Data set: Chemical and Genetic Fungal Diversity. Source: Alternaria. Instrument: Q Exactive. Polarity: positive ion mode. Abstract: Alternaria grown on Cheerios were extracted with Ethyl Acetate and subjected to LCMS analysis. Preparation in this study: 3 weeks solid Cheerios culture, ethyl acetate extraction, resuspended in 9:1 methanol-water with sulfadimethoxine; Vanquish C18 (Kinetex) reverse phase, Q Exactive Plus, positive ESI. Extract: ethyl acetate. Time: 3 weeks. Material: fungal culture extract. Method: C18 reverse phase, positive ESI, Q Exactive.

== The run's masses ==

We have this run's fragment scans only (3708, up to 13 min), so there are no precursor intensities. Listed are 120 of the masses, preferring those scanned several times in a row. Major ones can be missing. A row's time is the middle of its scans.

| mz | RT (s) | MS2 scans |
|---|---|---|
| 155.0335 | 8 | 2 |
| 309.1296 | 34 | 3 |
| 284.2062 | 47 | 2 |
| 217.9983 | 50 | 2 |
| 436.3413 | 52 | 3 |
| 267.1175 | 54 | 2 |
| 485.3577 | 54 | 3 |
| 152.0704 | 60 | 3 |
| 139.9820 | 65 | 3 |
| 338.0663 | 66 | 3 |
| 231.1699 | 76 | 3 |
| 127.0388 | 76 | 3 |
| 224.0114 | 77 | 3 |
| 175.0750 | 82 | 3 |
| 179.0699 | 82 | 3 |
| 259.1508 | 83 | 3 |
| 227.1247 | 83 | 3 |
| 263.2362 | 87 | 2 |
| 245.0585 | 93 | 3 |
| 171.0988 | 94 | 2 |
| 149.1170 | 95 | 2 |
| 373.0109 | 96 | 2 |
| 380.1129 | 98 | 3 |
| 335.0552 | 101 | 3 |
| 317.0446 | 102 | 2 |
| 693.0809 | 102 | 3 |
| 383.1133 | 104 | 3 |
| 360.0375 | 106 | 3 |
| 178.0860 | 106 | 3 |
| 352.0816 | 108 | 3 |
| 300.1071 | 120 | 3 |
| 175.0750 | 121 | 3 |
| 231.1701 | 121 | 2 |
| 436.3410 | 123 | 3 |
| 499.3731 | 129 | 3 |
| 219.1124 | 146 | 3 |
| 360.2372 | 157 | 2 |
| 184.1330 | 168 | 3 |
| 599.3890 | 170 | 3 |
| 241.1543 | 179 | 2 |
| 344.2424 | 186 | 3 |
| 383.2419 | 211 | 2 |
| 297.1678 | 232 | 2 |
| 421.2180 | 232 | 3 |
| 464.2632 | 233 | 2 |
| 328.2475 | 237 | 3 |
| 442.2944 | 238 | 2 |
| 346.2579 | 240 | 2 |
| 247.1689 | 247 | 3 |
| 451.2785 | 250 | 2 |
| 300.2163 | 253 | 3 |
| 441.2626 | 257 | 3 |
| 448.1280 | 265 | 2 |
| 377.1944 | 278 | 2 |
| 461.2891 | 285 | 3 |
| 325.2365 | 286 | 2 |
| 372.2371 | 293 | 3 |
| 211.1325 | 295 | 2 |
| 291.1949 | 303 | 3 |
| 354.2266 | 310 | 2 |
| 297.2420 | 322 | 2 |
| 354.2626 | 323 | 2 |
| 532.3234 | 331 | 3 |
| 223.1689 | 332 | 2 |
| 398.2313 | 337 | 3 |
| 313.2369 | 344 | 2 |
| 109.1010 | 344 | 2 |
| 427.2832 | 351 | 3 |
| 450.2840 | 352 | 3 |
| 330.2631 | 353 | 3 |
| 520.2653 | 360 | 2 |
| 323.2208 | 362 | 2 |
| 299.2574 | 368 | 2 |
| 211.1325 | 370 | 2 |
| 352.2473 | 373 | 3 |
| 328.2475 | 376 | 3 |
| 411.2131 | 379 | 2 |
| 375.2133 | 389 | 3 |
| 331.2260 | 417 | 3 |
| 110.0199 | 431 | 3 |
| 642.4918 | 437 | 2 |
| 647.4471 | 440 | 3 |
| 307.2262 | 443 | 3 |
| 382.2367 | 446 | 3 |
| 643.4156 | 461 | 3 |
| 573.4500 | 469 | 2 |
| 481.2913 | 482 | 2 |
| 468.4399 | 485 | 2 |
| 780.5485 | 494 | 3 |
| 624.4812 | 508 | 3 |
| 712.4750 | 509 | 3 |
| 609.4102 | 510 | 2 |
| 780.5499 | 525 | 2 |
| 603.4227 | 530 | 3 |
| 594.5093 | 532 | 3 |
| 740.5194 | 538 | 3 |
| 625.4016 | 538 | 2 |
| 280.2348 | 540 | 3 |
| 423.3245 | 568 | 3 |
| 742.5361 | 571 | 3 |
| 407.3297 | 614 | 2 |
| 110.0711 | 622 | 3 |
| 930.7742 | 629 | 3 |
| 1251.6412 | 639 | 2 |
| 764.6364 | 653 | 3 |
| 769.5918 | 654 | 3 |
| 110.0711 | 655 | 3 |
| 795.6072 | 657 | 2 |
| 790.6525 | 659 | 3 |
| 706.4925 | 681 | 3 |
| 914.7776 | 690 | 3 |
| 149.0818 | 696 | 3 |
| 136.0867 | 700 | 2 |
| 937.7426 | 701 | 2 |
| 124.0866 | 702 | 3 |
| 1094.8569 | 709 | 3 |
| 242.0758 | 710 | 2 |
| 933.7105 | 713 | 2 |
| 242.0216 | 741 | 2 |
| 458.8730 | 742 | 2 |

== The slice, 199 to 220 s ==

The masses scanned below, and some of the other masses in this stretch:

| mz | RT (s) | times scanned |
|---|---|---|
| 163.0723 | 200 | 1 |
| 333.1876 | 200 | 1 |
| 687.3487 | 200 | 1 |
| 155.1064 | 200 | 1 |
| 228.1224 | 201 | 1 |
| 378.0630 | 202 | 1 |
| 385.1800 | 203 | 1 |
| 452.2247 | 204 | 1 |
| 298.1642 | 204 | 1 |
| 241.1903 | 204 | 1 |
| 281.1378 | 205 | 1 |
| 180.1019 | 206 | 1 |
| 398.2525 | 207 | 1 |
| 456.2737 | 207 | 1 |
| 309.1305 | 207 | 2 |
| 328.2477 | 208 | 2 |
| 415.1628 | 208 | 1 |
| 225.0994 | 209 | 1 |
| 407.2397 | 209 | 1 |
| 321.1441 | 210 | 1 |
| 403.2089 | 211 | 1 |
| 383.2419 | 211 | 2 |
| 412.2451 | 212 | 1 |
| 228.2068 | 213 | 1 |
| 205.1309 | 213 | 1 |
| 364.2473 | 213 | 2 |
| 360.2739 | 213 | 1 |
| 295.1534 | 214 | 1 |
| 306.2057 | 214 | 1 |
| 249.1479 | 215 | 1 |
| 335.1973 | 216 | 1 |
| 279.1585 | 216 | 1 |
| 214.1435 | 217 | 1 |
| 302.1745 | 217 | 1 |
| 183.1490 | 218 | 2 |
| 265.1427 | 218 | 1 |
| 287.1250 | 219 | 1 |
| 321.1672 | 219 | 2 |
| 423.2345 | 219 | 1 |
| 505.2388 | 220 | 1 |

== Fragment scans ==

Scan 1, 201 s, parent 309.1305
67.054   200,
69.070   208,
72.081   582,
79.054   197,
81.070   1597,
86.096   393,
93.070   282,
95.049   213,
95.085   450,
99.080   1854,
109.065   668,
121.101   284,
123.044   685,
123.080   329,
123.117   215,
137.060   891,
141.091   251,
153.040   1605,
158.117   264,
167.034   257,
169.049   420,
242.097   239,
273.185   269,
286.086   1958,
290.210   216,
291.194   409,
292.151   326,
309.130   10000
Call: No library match. Formula: undetermined. Small ions: 169.049 C8H9O4+, 158.117 C8H16NO2+, 141.091 C8H13O2+, 137.060 C8H9O2+, 123.117 C9H15+, 123.080 C8H11O+, 123.044 C7H7O2+, 109.065 C7H9O+, 99.080 C6H11O+, 95.085 C7H11+, 95.049 C6H7O+, 93.070 C7H9+, 86.096 C5H12N+, 81.070 C6H9+, 79.054 C6H7+, 72.081 C4H10N+, 69.070 C5H9+, 67.054 C5H7+.

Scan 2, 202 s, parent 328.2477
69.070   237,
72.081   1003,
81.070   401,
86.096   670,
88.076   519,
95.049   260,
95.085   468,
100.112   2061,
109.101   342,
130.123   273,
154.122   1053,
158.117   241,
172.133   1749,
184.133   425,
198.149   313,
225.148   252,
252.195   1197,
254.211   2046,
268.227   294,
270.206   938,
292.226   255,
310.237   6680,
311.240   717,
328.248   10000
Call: Ion formula C18H34NO4+; adduct and structure open. Estimated probability 0.97.
Peak assignments: m/z 72.081 C4H10N+; m/z 81.070 C6H9+; m/z 86.096 C5H12N+; m/z 88.076 C4H10NO+; m/z 95.085 C7H11+; m/z 100.112 C6H14N+; m/z 109.101 C8H13+; m/z 130.123 C7H16NO+ (loss of C11H18O3); m/z 154.122 C9H16NO+ (loss of C9H18O3); m/z 172.133 C9H18NO2+ (loss of C9H16O2); m/z 184.133 C10H18NO2+ (loss of C8H16O2); m/z 198.149 C11H20NO2+ (loss of C7H14O2); m/z 252.195 C15H26NO2+ (loss of C3H8O2); m/z 254.211 C15H28NO2+ (loss of C3H6O2); m/z 268.227 C16H30NO2+ (loss of C2H4O2); m/z 270.206 C15H28NO3+ (loss of C3H6O); m/z 310.237 C18H32NO3+ (loss of H2O); m/z 328.248 C18H34NO4+ (precursor)

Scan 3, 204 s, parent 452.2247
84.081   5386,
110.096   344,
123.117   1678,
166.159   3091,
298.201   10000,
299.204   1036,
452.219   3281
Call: [M+Na]+ of C21H35NO8; best candidate, uncertain: COC(=O)CCC(=O)OCCN1C(C)(C)CC(OC(=O)CCC(=O)OC)CC1(C)C. Estimated probability 0.52.
Peak assignments: m/z 84.081 C5H10N+; m/z 123.117 C9H15+; m/z 166.159 C11H20N+; m/z 298.201 C16H28NO4+ (loss of C5H7NaO4); m/z 452.219 C21H35NNaO8+ (precursor)
Chance of each structure for C21H35NO8 [M+Na]+: COC(=O)CCC(=O)OCCN1C(C)(C)CC(OC(=O)CCC(=O)OC)CC1(C)C (52%); something else (48%)

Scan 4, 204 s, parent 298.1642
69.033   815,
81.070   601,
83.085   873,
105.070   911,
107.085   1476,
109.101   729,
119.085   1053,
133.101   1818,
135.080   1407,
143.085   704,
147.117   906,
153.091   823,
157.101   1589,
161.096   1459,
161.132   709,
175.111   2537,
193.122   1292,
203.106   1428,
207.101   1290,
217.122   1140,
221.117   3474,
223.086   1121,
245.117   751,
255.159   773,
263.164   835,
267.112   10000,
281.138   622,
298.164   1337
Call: Tentative composition C15H24NO5+. Estimated probability 0.80.
Peak assignments: m/z 69.033 C4H5O+; m/z 81.070 C6H9+; m/z 83.085 C6H11+; m/z 105.070 C8H9+ (loss of C7H15NO5); m/z 107.085 C8H11+ (loss of C7H13NO5); m/z 109.101 C8H13+ (loss of C7H11NO5); m/z 119.085 C9H11+ (loss of C6H13NO5); m/z 135.080 C9H11O+ (loss of C6H13NO4); m/z 143.085 C11H11+; m/z 147.117 C11H15+ (loss of C4H9NO5); m/z 153.091 C9H13O2+ (loss of C6H11NO3); m/z 157.101 C12H13+; m/z 161.096 C11H13O+ (loss of C4H11NO4); m/z 161.132 C12H17+ (loss of C3H7NO5); m/z 175.111 C12H15O+ (loss of C3H9NO4); m/z 193.122 C12H17O2+ (loss of C3H7NO3); m/z 203.106 C13H15O2+; m/z 207.101 C12H15O3+ (loss of C3H9NO2); m/z 217.122 C14H17O2+; m/z 221.117 C13H17O3+ (loss of C2H7NO2); m/z 245.117 C15H17O3+ (loss of 2 H2O + NH3); m/z 255.159 C14H23O4+ (loss of HNCO); m/z 281.138 C15H21O5+ (loss of NH3); m/z 298.164 C15H24NO5+ (precursor)
Chance of each structure for C15H20O5 [M+NH4]+: C=C1C(=O)OC2C1CCC(C)C1(CCC(=O)O1)C2(C)O (14%); COC(=O)C1(C)CCC2OC(=O)C3C(=O)CCC1C23C (4%); something else (82%)

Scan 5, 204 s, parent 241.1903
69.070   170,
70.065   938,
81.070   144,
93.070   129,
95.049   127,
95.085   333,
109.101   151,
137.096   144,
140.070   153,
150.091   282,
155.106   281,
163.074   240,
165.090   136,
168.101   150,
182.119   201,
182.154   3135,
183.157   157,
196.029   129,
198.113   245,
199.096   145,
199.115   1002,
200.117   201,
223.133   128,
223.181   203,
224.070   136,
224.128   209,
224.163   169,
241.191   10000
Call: Ion formula C13H25N2O2+; adduct and structure open. Estimated probability 0.90.
Peak assignments: m/z 69.070 C5H9+ (loss of C8H16N2O2); m/z 70.065 C4H8N+ (loss of C9H17NO2); m/z 81.070 C6H9+ (loss of C7H16N2O2); m/z 93.070 C7H9+ (loss of C6H16N2O2); m/z 95.049 C6H7O+ (loss of C7H18N2O); m/z 95.085 C7H11+ (loss of C6H14N2O2); m/z 109.101 C8H13+ (loss of C5H12N2O2); m/z 137.096 C9H13O+ (loss of C4H12N2O); m/z 140.070 C7H10NO2+ (loss of C6H15N); m/z 155.106 C9H15O2+ (loss of C4H10N2); m/z 168.101 C9H14NO2+ (loss of C4H11N); m/z 182.154 C11H20NO+ (loss of C2H5NO); m/z 224.163 C13H22NO2+ (loss of NH3); m/z 241.191 C13H25N2O2+ (precursor)

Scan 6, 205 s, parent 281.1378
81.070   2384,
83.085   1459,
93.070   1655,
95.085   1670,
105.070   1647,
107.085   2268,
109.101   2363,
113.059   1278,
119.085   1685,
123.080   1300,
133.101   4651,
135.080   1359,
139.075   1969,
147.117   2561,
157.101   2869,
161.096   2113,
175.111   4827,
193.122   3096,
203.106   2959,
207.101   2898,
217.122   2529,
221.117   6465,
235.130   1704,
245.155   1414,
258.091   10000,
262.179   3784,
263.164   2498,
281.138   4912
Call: Likely formula C15H20O5 ([M+H]+, ion C15H21O5+). Estimated probability 0.84.
Peak assignments: m/z 81.070 C6H9+; m/z 83.085 C6H11+ (loss of C9H10O5); m/z 93.070 C7H9+ (loss of C8H12O5); m/z 95.085 C7H11+ (loss of C8H10O5); m/z 105.070 C8H9+ (loss of C7H12O5); m/z 107.085 C8H11+ (loss of C7H10O5); m/z 109.101 C8H13+ (loss of C7H8O5); m/z 113.059 C6H9O2+ (loss of C9H12O3); m/z 119.085 C9H11+ (loss of C6H10O5); m/z 123.080 C8H11O+ (loss of C7H10O4); m/z 135.080 C9H11O+ (loss of C6H10O4); m/z 139.075 C8H11O2+ (loss of C7H10O3); m/z 147.117 C11H15+ (loss of C4H6O5); m/z 157.101 C12H13+ (loss of C3H8O5); m/z 161.096 C11H13O+ (loss of C4H8O4); m/z 175.111 C12H15O+ (loss of C3H6O4); m/z 193.122 C12H17O2+ (loss of C3H4O3); m/z 203.106 C13H15O2+ (loss of C2H6O3); m/z 207.101 C12H15O3+ (loss of C3H6O2); m/z 217.122 C14H17O2+ (loss of CH2O2 + H2O); m/z 221.117 C13H17O3+ (loss of C2H4O2); m/z 281.138 C15H21O5+ (precursor)

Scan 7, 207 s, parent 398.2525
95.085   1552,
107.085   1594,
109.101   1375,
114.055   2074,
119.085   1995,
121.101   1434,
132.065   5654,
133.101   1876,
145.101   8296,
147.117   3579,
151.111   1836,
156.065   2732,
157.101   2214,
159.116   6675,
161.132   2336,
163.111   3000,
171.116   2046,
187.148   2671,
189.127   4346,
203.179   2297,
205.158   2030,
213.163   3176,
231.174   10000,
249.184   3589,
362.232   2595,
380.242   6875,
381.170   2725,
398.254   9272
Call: Ion formula C21H36NO6+; adduct and structure open. Estimated probability 0.93.
Peak assignments: m/z 95.085 C7H11+; m/z 107.085 C8H11+; m/z 109.101 C8H13+; m/z 114.055 C5H8NO2+; m/z 119.085 C9H11+; m/z 132.065 C5H10NO3+; m/z 145.101 C11H13+; m/z 147.117 C11H15+; m/z 151.111 C10H15O+; m/z 156.065 C7H10NO3+; m/z 157.101 C12H13+; m/z 159.116 C12H15+; m/z 161.132 C12H17+; m/z 163.111 C11H15O+; m/z 171.116 C13H15+; m/z 187.148 C14H19+; m/z 189.127 C13H17O+; m/z 203.179 C15H23+ (loss of C6H13NO6); m/z 205.158 C14H21O+ (loss of C7H15NO5); m/z 213.163 C16H21+; m/z 231.174 C16H23O+ (loss of C5H13NO5); m/z 249.184 C16H25O2+ (loss of C5H11NO4); m/z 362.232 C21H32NO4+ (loss of 2 H2O); m/z 380.242 C21H34NO5+ (loss of H2O); m/z 398.254 C21H36NO6+ (precursor)

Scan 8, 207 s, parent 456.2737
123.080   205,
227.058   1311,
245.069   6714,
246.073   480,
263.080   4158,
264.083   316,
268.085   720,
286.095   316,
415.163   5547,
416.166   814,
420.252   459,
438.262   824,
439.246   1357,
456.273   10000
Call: Tentative composition C27H38NO5+.

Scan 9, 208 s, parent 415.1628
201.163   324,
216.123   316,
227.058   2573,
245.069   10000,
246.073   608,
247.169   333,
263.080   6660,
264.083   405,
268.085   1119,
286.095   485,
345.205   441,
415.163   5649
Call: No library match. Formula: undetermined.

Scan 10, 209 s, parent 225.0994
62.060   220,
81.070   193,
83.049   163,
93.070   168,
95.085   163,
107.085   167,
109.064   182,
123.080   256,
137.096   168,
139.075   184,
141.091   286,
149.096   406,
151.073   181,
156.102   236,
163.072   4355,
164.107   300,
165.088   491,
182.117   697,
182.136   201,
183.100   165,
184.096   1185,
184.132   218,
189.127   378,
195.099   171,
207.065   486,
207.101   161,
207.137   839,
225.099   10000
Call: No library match. Formula: undetermined. Small ions: 164.107 C10H14NO+, 156.102 C8H14NO2+, 149.096 C10H13O+, 123.080 C8H11O+, 62.060 C2H8NO+.

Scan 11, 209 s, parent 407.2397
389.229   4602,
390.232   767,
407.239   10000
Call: Likely formula C21H36O6 ([M+Na]+, ion C21H36NaO6+). Estimated probability 0.99.
Peak assignments: m/z 389.229 C21H34NaO5+ (loss of H2O); m/z 407.239 C21H36NaO6+ (precursor)
Chance of each structure for C21H36O6 [M+Na]+: dihydrostemphyloxin I, CCC(CO)C1C(C)(O)C(=O)C2CC(C)(O)CC(C)C2C1(C)C(=O)CCO (15%); Dihydrosarcostin, CC(O)C1(O)CCC2(O)C3(O)CCC4CC(O)CCC4(C)C3CC(O)C12C (4%); something else (81%)

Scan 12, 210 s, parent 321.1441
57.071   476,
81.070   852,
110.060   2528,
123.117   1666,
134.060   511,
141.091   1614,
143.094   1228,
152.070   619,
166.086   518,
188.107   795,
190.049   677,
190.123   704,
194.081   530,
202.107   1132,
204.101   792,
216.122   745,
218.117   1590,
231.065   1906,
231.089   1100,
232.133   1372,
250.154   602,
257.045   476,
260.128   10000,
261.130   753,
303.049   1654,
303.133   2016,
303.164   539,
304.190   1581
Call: Likely formula C16H20N2O5 ([M+H]+, ion C16H21N2O5+). Estimated probability 0.77.
Peak assignments: m/z 57.071 C4H9+; m/z 81.070 C6H9+; m/z 110.060 C6H8NO+; m/z 123.117 C9H15+ (loss of C7H6N2O5); m/z 134.060 C8H8NO+ (loss of C8H13NO4); m/z 141.091 C8H13O2+ (loss of C8H8N2O3); m/z 152.070 C8H10NO2+ (loss of C8H11NO3); m/z 166.086 C9H12NO2+ (loss of C7H9NO3); m/z 188.107 C12H14NO+ (loss of C4H7NO4); m/z 190.049 C10H8NO3+ (loss of C6H13NO2); m/z 190.123 C12H16NO+ (loss of C4H5NO4); m/z 194.081 C10H12NO3+ (loss of C6H9NO2); m/z 202.107 C9H16NO4+ (loss of C7H5NO); m/z 204.101 C12H14NO2+ (loss of C4H7NO3); m/z 216.122 C10H18NO4+ (loss of C6H3NO); m/z 218.117 C13H16NO2+ (loss of C3H5NO3); m/z 231.065 C13H11O4+ (loss of C3H10N2O); m/z 231.089 C13H13NO3+•; m/z 232.133 C14H18NO2+ (loss of C2H3NO3); m/z 260.128 C15H18NO3+ (loss of CH3NO2); m/z 303.133 C16H19N2O4+ (loss of H2O)

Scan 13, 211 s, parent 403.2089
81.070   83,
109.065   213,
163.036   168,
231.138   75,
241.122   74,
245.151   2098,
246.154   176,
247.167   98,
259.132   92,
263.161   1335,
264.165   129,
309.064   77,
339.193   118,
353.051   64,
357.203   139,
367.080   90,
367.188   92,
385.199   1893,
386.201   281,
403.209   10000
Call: Likely formula C21H32O6 ([M+Na]+, ion C21H32NaO6+). Estimated probability 0.74.
Peak assignments: m/z 109.065 C7H9O+; m/z 163.036 C7H8NaO3+; m/z 245.151 C14H22NaO2+ (loss of C7H10O4); m/z 247.167 C14H24NaO2+ (loss of C7H8O4); m/z 259.132 C16H19O3+; m/z 263.161 C14H24NaO3+ (loss of C7H8O3); m/z 339.193 C20H28NaO3+ (loss of CH2O2 + H2O); m/z 357.203 C20H30NaO4+ (loss of CH2O2); m/z 385.199 C21H30NaO5+ (loss of H2O); m/z 403.209 C21H32NaO6+ (precursor)

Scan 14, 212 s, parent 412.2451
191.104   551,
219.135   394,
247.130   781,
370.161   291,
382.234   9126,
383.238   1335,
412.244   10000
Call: Tentative composition C23H35NNaO4+. Estimated probability 0.51.
Peak assignments: m/z 191.104 C10H16NaO2+; m/z 219.135 C12H20NaO2+ (loss of C11H15NO2); m/z 247.130 C13H20NaO3+ (loss of C10H15NO); m/z 382.234 C22H33NNaO3+ (loss of CH2O); m/z 412.244 C23H35NNaO4+ (precursor)

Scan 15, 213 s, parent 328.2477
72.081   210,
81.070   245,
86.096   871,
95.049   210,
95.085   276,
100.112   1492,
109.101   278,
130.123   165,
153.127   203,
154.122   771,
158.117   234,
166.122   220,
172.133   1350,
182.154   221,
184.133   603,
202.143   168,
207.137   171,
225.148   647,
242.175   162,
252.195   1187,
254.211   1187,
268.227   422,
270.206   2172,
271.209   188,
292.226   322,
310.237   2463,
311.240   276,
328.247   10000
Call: Ion formula C18H34NO4+; adduct and structure open. Estimated probability 0.97.
Peak assignments: m/z 72.081 C4H10N+; m/z 81.070 C6H9+; m/z 86.096 C5H12N+; m/z 95.049 C6H7O+; m/z 95.085 C7H11+; m/z 100.112 C6H14N+; m/z 109.101 C8H13+; m/z 130.123 C7H16NO+ (loss of C11H18O3); m/z 153.127 C10H17O+ (loss of C8H17NO3); m/z 154.122 C9H16NO+ (loss of C9H18O3); m/z 158.117 C8H16NO2+ (loss of C10H18O2); m/z 166.122 C10H16NO+ (loss of C8H18O3); m/z 172.133 C9H18NO2+ (loss of C9H16O2); m/z 182.154 C11H20NO+ (loss of C7H14O3); m/z 184.133 C10H18NO2+ (loss of C8H16O2); m/z 202.143 C10H20NO3+ (loss of C8H14O); m/z 225.148 C13H21O3+ (loss of C5H13NO); m/z 242.175 C13H24NO3+ (loss of C5H10O); m/z 252.195 C15H26NO2+ (loss of C3H8O2); m/z 254.211 C15H28NO2+ (loss of C3H6O2); m/z 268.227 C16H30NO2+ (loss of C2H4O2); m/z 270.206 C15H28NO3+ (loss of C3H6O); m/z 292.226 C18H30NO2+ (loss of 2 H2O); m/z 310.237 C18H32NO3+ (loss of H2O); m/z 328.247 C18H34NO4+ (precursor)

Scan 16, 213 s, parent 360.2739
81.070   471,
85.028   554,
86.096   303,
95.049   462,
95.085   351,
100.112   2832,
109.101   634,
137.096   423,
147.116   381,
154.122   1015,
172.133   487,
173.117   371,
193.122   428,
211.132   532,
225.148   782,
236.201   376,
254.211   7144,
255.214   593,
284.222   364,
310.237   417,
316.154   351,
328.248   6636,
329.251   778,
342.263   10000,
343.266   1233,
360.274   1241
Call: Likely formula C19H37NO5 ([M+H]+, ion C19H38NO5+). Estimated probability 0.93.
Peak assignments: m/z 81.070 C6H9+; m/z 85.028 C4H5O2+; m/z 95.049 C6H7O+; m/z 100.112 C6H14N+; m/z 109.101 C8H13+; m/z 137.096 C9H13O+; m/z 154.122 C9H16NO+; m/z 172.133 C9H18NO2+ (loss of C10H20O3); m/z 193.122 C12H17O2+; m/z 254.211 C15H28NO2+ (loss of C4H10O3); m/z 310.237 C18H32NO3+; m/z 328.248 C18H34NO4+ (loss of CH4O); m/z 342.263 C19H36NO4+ (loss of H2O); m/z 360.274 C19H38NO5+ (precursor)

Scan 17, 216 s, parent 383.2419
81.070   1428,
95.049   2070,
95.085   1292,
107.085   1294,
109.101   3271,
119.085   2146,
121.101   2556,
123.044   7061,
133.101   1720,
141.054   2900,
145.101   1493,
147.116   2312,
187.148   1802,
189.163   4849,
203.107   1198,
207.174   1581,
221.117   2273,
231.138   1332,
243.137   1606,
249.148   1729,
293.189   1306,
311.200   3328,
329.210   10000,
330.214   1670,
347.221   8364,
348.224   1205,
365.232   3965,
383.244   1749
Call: Ion formula C21H35O6+; adduct and structure open. Estimated probability 1.00. Class: Prenol lipids.
Peak assignments: m/z 81.070 C6H9+; m/z 95.049 C6H7O+; m/z 95.085 C7H11+; m/z 107.085 C8H11+; m/z 109.101 C8H13+; m/z 119.085 C9H11+; m/z 123.044 C7H7O2+; m/z 141.054 C7H9O3+; m/z 145.101 C11H13+; m/z 147.116 C11H15+; m/z 187.148 C14H19+ (loss of C7H16O6); m/z 189.163 C14H21+ (loss of C7H14O6); m/z 203.107 C13H15O2+; m/z 207.174 C14H23O+ (loss of C7H12O5); m/z 221.117 C13H17O3+ (loss of C8H18O3); m/z 249.148 C15H21O3+ (loss of C6H14O3); m/z 293.189 C21H25O+; m/z 311.200 C21H27O2+; m/z 329.210 C21H29O3+ (loss of 3 H2O); m/z 347.221 C21H31O4+ (loss of 2 H2O); m/z 365.232 C21H33O5+ (loss of H2O); m/z 383.244 C21H35O6+ (precursor)

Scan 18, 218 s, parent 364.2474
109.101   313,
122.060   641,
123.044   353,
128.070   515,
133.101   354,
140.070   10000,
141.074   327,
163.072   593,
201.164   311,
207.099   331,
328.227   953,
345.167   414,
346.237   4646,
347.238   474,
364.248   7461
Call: Ion formula C21H34NO4+; adduct and structure open. Estimated probability 0.99.
Peak assignments: m/z 122.060 C7H8NO+; m/z 128.070 C6H10NO2+; m/z 140.070 C7H10NO2+; m/z 328.227 C21H30NO2+ (loss of 2 H2O); m/z 346.237 C21H32NO3+ (loss of H2O); m/z 364.248 C21H34NO4+ (precursor)

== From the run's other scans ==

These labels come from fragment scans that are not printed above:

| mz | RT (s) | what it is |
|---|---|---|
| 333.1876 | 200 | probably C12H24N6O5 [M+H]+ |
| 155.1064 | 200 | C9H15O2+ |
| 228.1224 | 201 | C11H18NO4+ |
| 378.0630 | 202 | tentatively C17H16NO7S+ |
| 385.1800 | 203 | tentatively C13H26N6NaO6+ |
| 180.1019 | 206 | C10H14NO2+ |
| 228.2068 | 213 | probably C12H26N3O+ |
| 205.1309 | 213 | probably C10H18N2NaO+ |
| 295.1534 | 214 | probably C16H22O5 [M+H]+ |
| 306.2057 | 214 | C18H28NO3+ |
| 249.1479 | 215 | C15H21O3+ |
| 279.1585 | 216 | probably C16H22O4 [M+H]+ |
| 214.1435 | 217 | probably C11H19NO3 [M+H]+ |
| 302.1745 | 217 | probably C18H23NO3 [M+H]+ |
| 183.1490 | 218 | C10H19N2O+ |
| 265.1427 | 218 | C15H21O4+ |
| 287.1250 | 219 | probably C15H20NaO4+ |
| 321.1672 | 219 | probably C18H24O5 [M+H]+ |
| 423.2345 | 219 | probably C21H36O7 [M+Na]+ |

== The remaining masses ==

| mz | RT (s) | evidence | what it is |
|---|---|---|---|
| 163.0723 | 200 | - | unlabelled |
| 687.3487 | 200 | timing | probably [2M+Na]+ of the molecule that gives 333.1876 (C12H24N6O5) |
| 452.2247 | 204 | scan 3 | tentatively COC(=O)CCC(=O)OCCN1C(C)(C)CC(OC(=O)CCC(=O)OC)CC1(C)C, C21H35NO8 [M+Na]+, usually a lab contaminant |
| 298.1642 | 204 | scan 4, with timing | probably [M+NH4]+ of the molecule that gives 281.1378 (C15H20O5) |
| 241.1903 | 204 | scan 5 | C13H25N2O2+ |
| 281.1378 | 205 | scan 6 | probably C15H20O5 [M+H]+ |
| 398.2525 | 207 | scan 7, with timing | probably [M+NH4]+ of the molecule that gives 403.2089 (C21H32O6) |
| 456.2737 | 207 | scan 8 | tentatively C27H38NO5+ |
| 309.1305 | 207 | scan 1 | unlabelled |
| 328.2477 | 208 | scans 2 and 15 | C18H34NO4+ |
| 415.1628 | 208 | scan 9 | unlabelled |
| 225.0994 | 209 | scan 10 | unlabelled |
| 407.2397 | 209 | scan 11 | probably C21H36O6 [M+Na]+ |
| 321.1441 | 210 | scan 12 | probably C16H20N2O5 [M+H]+ |
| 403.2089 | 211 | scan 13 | probably C21H32O6 [M+Na]+ |
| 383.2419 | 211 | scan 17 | C21H35O6+ |
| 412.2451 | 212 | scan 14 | tentatively C23H35NNaO4+ |
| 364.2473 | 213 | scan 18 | C21H34NO4+ |
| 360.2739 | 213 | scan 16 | probably C19H37NO5 [M+H]+ |
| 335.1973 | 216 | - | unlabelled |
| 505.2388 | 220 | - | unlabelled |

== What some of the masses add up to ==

- At 200 s, 2 masses probably come from one molecule, C12H24N6O5: 333.1876 [M+H]+ and 687.3487 [2M+Na]+.
- At 205 s, 2 masses probably come from one molecule, C15H20O5: 281.1378 [M+H]+ and 298.1642 [M+NH4]+.
- At 211 s, 2 masses probably come from one molecule, C21H32O6: 403.2089 [M+Na]+ and 398.2525 [M+NH4]+.